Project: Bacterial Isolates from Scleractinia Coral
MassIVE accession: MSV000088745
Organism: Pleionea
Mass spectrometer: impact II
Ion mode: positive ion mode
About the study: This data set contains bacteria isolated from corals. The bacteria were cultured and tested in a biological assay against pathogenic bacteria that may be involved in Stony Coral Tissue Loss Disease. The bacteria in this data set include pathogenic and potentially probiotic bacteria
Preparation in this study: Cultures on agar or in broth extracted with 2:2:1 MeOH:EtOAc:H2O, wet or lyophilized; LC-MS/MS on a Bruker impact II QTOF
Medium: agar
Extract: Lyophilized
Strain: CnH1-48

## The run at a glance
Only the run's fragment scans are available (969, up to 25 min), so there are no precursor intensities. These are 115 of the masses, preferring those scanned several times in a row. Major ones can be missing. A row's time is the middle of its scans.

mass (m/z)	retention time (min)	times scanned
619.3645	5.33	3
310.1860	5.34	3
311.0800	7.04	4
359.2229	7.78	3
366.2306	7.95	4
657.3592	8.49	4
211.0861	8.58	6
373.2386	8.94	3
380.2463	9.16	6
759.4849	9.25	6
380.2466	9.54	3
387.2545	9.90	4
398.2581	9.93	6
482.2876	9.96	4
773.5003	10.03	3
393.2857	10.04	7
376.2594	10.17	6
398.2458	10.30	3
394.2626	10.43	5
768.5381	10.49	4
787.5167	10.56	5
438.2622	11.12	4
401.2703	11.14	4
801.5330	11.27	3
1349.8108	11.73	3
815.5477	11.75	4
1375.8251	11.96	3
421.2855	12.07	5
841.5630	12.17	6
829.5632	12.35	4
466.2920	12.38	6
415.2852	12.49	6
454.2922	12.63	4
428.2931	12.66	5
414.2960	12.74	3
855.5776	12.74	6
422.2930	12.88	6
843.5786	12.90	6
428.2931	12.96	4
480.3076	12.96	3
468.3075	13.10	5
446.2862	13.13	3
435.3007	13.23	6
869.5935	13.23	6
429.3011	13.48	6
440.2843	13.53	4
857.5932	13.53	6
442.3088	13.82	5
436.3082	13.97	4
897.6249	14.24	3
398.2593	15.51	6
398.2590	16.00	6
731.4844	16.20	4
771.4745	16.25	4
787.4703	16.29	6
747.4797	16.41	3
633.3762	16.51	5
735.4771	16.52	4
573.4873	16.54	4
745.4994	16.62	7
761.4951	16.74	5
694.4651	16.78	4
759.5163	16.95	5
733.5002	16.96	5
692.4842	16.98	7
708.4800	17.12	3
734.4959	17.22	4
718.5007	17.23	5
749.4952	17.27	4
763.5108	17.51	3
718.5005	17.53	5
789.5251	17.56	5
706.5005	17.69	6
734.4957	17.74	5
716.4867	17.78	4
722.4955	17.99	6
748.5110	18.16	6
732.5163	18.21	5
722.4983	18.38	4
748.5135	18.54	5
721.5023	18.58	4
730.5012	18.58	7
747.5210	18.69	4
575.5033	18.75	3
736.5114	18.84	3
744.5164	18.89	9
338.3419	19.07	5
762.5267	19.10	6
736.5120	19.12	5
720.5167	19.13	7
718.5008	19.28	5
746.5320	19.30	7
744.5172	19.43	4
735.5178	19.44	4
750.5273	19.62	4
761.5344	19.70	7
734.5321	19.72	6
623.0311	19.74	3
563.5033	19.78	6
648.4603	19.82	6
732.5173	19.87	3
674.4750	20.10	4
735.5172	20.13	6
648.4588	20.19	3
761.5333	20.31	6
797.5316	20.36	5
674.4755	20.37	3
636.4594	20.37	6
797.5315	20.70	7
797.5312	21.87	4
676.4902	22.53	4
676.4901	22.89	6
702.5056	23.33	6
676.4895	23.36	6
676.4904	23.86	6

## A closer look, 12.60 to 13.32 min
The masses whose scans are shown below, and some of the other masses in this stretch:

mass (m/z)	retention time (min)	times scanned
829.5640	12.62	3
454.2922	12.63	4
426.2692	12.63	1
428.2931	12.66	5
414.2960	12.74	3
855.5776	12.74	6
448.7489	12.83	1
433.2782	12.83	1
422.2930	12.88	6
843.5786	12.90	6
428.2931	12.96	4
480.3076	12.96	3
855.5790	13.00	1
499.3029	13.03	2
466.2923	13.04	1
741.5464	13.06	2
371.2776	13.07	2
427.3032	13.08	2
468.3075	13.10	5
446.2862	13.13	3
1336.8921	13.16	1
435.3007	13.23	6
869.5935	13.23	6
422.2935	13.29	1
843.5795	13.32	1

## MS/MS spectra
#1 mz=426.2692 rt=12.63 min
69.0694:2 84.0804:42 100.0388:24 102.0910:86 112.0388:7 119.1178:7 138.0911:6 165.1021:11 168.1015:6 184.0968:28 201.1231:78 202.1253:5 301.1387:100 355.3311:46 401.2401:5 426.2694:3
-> Fragments with one fitting formula: 119.1178 C5H15N2O+, 112.0388 C5H6NO2+, 100.0388 C4H6NO2+, 84.0804 C5H10N+. Possible markers: 84.0804 (lysine or pipecolate immonium). No confident formula. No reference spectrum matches.

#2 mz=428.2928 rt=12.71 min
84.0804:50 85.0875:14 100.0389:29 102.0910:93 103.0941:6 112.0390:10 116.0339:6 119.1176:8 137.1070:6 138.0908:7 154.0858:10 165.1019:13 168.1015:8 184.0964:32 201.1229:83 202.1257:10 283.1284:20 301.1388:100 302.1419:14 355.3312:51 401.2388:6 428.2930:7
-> Fragments with one fitting formula: 137.1070 C8H13N2+, 119.1176 C5H15N2O+, 116.0339 C4H6NO3+, 112.0390 C5H6NO2+, 100.0389 C4H6NO2+, 84.0804 C5H10N+. Possible markers: 84.0804 (lysine or pipecolate immonium). No confident formula. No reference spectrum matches.

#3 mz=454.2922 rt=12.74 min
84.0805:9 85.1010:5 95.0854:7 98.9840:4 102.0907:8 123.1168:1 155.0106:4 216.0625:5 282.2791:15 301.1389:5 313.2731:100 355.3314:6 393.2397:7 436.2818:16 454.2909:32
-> Level 3: LPE 16:0 | C21H44NO7P | [M+H]+. The spectrum gives chain length, not branching or attachment site.
Peaks: 84.0805 C5H10N+; 85.1010 C6H13+; 95.0854 C7H11+; 98.9840 H4O4P+; 102.0907 C5H12NO+; 216.0625 C5H15NO6P+; 282.2791 C18H36NO+; 313.2731 C19H37O3+; 393.2397 C19H38O6P+ (C2H7NO lost); 436.2818 C21H43NO6P+ (H2O lost); 454.2909 C21H45NO7P+ precursor

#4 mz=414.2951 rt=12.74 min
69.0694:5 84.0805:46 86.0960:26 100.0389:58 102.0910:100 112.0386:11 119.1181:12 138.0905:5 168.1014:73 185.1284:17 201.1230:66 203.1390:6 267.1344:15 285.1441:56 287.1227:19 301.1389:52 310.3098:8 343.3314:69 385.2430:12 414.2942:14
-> Fragments with one fitting formula: 119.1181 C5H15N2O+, 112.0386 C5H6NO2+, 100.0389 C4H6NO2+, 86.0960 C5H12N+, 84.0805 C5H10N+, 69.0694 C5H9+. Possible markers: 86.0960 (leucine or isoleucine immonium), 84.0805 (lysine or pipecolate immonium). No confident formula. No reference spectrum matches.

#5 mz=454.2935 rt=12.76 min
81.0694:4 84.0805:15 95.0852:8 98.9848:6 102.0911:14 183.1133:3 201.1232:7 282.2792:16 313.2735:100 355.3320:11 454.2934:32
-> [M+H]+ of LPE 16:0, C21H44NO7P (rule-based lipid annotation).
Peaks: 81.0694 C6H9+; 84.0805 C5H10N+; 95.0852 C7H11+; 98.9848 H4O4P+; 102.0911 C5H12NO+; 282.2792 C18H36NO+; 313.2735 C19H37O3+; 454.2934 C21H45NO7P+ precursor

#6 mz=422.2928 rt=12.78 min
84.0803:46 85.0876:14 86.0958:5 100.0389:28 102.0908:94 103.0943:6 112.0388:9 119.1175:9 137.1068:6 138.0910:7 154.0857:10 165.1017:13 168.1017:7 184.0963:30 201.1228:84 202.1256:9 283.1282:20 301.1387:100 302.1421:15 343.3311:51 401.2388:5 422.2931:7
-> Fragments with one fitting formula: 137.1068 C8H13N2+, 119.1175 C5H15N2O+, 112.0388 C5H6NO2+, 100.0389 C4H6NO2+, 84.0803 C5H10N+. Possible markers: 84.0803 (lysine or pipecolate immonium). No confident formula. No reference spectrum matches.

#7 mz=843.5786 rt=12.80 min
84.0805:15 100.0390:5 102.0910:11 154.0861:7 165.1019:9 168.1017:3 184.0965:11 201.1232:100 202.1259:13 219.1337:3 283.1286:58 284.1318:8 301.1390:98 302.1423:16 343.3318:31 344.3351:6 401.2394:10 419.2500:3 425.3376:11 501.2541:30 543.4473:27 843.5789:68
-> Best ion formula, uncertain: C42H79N6O11+. (p = 0.59).
Peaks: 84.0805 C5H10N+; 100.0390 C4H6NO2+; 102.0910 C5H12NO+; 154.0861 C8H12NO2+; 165.1019 C9H13N2O+; 184.0965 C9H14NO3+; 201.1232 C9H17N2O3+; 343.3318 C20H43N2O2+; 543.4473 C29H59N4O5+; 843.5789 C42H79N6O11+ precursor

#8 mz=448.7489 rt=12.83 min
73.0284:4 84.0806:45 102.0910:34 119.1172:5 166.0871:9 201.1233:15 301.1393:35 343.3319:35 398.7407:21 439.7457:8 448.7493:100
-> Fragments with one fitting formula: 166.0871 C9H12NO2+, 119.1172 C5H15N2O+, 84.0806 C5H10N+, 73.0284 C3H5O2+. Possible markers: 84.0806 (lysine or pipecolate immonium). No confident formula. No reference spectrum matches.

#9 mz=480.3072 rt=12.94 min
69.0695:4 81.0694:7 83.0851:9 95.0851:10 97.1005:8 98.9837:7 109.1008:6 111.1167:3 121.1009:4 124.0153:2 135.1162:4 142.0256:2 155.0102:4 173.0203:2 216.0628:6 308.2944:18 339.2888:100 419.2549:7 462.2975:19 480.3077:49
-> Lipid: LPE 18:1 (C23H46NO7P, [M+H]+).
Peaks: 81.0694 C6H9+; 83.0851 C6H11+; 95.0851 C7H11+; 97.1005 C7H13+; 98.9837 H4O4P+; 109.1008 C8H13+; 121.1009 C9H13+; 155.0102 C3H8O5P+; 216.0628 C5H15NO6P+; 308.2944 C20H38NO+; 339.2888 C21H39O3+; 419.2549 C21H40O6P+ (C2H7NO lost); 462.2975 C23H45NO6P+ (H2O lost); 480.3077 C23H47NO7P+ precursor

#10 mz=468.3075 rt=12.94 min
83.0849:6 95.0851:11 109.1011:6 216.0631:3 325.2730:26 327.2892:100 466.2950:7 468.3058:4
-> LPE 17:0, C22H46NO7P, [M+H]+; lysophosphatidylethanolamine by its class-specific fragments. Branching and the place of the chain on the backbone are not determined.
Peaks: 83.0849 C6H11+; 95.0851 C7H11+; 109.1011 C8H13+; 325.2730 C20H37O3+; 327.2892 C20H39O3+; 468.3058 C22H47NO7P+ precursor

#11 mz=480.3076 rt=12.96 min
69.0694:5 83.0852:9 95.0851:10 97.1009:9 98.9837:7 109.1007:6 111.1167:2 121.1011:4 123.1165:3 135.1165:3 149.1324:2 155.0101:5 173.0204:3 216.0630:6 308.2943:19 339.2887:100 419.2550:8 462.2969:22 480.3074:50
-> [M+H]+ of LPE 18:1, C23H46NO7P (rule-based lipid annotation). The chain is known only by its carbons and double bonds.
Peaks: 69.0694 C5H9+; 83.0852 C6H11+; 95.0851 C7H11+; 97.1009 C7H13+; 98.9837 H4O4P+; 109.1007 C8H13+; 155.0101 C3H8O5P+; 216.0630 C5H15NO6P+; 308.2943 C20H38NO+; 339.2887 C21H39O3+; 419.2550 C21H40O6P+ (C2H7NO lost); 462.2969 C23H45NO6P+ (H2O lost); 480.3074 C23H47NO7P+ precursor

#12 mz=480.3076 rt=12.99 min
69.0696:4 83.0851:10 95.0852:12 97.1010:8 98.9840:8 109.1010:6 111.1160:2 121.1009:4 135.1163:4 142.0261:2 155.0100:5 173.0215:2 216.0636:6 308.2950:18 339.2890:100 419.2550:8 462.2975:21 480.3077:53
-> lysophosphatidylethanolamine; LPE 18:1; C23H46NO7P; [M+H]+.
Peaks: 69.0696 C5H9+; 83.0851 C6H11+; 95.0852 C7H11+; 97.1010 C7H13+; 98.9840 H4O4P+; 109.1010 C8H13+; 135.1163 C10H15+; 155.0100 C3H8O5P+; 216.0636 C5H15NO6P+; 308.2950 C20H38NO+; 339.2890 C21H39O3+; 419.2550 C21H40O6P+ (C2H7NO lost); 462.2975 C23H45NO6P+ (H2O lost); 480.3077 C23H47NO7P+ precursor

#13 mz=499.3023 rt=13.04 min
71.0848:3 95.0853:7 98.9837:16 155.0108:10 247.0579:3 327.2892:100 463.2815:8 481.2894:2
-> Tentatively the lipid LPG 17:0 (C23H47O9P, [M+H]+). (p = 0.95).
Peaks: 95.0853 C7H11+; 98.9837 H4O4P+; 155.0108 C3H8O5P+; 327.2892 C20H39O3+; 463.2815 C23H44O7P+ (2 H2O lost)

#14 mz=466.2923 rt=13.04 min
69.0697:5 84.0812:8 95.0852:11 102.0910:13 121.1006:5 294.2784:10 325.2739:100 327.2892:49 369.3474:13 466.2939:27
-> Fragments are those of a lysophosphatidylethanolamine. Mass fits LPE 17:1, C22H44NO7P, as [M+H]+.
Peaks: 69.0697 C5H9+; 84.0812 C5H10N+; 95.0852 C7H11+; 102.0910 C5H12NO+; 121.1006 C9H13+; 294.2784 C19H36NO+; 325.2739 C20H37O3+; 327.2892 C20H39O3+; 466.2939 C22H45NO7P+ precursor

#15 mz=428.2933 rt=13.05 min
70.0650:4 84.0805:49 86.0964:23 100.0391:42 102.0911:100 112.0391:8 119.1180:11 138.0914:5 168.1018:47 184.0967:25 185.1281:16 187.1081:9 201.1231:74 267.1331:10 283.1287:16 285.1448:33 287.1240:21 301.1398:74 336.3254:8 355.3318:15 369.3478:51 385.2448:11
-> Fragments with one fitting formula: 119.1180 C5H15N2O+, 112.0391 C5H6NO2+, 100.0391 C4H6NO2+, 86.0964 C5H12N+, 84.0805 C5H10N+. Possible markers: 86.0964 (leucine or isoleucine immonium), 84.0805 (lysine or pipecolate immonium). No confident formula. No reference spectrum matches.

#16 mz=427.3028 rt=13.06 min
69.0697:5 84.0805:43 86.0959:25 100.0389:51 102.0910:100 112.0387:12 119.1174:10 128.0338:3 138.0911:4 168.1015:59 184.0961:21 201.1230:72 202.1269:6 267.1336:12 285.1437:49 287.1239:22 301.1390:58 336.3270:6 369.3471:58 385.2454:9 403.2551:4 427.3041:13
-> Fragments with one fitting formula: 119.1174 C5H15N2O+, 112.0387 C5H6NO2+, 100.0389 C4H6NO2+, 86.0959 C5H12N+, 84.0805 C5H10N+. Possible markers: 86.0959 (leucine or isoleucine immonium), 84.0805 (lysine or pipecolate immonium). No confident formula. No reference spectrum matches.

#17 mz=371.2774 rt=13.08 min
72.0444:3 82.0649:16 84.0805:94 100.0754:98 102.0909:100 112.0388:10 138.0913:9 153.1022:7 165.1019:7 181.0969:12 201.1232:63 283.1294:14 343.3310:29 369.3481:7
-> Fragments with one fitting formula: 112.0388 C5H6NO2+, 84.0805 C5H10N+, 82.0649 C5H8N+. Possible markers: 84.0805 (lysine or pipecolate immonium). No confident formula. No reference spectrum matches.

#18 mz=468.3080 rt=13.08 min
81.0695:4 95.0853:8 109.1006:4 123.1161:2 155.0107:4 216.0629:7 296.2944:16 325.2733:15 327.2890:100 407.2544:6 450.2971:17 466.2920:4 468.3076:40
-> Lipid: LPE 17:0 (C22H46NO7P, [M+H]+). Branching and the place of the chain on the backbone are not determined.
Peaks: 81.0695 C6H9+; 95.0853 C7H11+; 109.1006 C8H13+; 216.0629 C5H15NO6P+; 296.2944 C19H38NO+; 325.2733 C20H37O3+; 327.2890 C20H39O3+; 407.2544 C20H40O6P+ (C2H7NO lost); 450.2971 C22H45NO6P+ (H2O lost); 468.3076 C22H47NO7P+ precursor

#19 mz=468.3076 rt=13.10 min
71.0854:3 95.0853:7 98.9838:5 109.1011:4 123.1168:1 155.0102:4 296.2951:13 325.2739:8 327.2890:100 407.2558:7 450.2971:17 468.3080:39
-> [M+H]+ of LPE 17:0, C22H46NO7P (rule-based lipid annotation). Branching and the place of the chain on the backbone are not determined.
Peaks: 95.0853 C7H11+; 98.9838 H4O4P+; 109.1011 C8H13+; 296.2951 C19H38NO+; 325.2739 C20H37O3+; 327.2890 C20H39O3+; 407.2558 C20H40O6P+ (C2H7NO lost); 450.2971 C22H45NO6P+ (H2O lost); 468.3080 C22H47NO7P+ precursor

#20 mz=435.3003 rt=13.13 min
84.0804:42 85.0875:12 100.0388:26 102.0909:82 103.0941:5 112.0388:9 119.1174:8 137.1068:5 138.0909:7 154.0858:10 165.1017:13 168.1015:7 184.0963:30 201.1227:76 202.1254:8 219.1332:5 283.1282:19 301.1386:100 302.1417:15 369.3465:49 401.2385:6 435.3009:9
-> Best ion formula, uncertain: C28H39N2O2+. This scan alone may not settle the call. Much of the strong signal is not assigned to this ion.

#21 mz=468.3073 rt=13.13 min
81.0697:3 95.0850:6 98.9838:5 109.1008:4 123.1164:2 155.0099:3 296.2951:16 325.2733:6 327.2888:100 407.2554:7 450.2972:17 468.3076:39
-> Lipid: LPE 17:0 (C22H46NO7P, [M+H]+).
Peaks: 95.0850 C7H11+; 98.9838 H4O4P+; 296.2951 C19H38NO+; 325.2733 C20H37O3+; 327.2888 C20H39O3+; 407.2554 C20H40O6P+ (C2H7NO lost); 450.2972 C22H45NO6P+ (H2O lost); 468.3076 C22H47NO7P+ precursor

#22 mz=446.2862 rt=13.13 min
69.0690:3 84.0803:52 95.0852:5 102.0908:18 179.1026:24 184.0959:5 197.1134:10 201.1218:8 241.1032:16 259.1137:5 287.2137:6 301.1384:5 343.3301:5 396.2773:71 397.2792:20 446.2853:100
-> Fragments with one fitting formula: 95.0852 C7H11+, 84.0803 C5H10N+. Possible markers: 84.0803 (lysine or pipecolate immonium). No confident formula. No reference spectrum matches.

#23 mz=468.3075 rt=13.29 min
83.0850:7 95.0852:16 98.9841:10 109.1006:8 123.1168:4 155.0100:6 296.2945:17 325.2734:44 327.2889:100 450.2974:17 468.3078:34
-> LPE 17:0, C22H46NO7P, [M+H]+; lysophosphatidylethanolamine by its class-specific fragments.
Peaks: 83.0850 C6H11+; 95.0852 C7H11+; 98.9841 H4O4P+; 109.1006 C8H13+; 155.0100 C3H8O5P+; 296.2945 C19H38NO+; 325.2734 C20H37O3+; 327.2889 C20H39O3+; 450.2974 C22H45NO6P+ (H2O lost); 468.3078 C22H47NO7P+ precursor

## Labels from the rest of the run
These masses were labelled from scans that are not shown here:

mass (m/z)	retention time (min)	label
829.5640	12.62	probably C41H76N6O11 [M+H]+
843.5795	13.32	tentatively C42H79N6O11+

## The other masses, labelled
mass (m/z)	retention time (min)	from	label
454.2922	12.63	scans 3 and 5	LPE 16:0, C21H44NO7P [M+H]+
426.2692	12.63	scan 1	unknown
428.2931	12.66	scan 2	unknown
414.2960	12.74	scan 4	unknown
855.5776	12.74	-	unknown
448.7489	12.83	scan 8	unknown
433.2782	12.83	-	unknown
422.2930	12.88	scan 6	unknown
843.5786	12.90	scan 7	tentatively C42H79N6O11+
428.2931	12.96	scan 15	unknown
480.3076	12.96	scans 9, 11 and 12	LPE 18:1, C23H46NO7P [M+H]+
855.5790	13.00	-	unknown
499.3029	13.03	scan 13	tentatively LPG 17:0, C23H47O9P [M+H]+
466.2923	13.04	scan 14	LPE 17:1, C22H44NO7P [M+H]+
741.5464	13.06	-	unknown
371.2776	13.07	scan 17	unknown
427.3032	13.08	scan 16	unknown
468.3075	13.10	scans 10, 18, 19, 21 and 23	LPE 17:0, C22H46NO7P [M+H]+
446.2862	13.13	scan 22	unknown
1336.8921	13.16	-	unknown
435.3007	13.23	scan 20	tentatively C28H39N2O2+ (the spectrum may be mixed)
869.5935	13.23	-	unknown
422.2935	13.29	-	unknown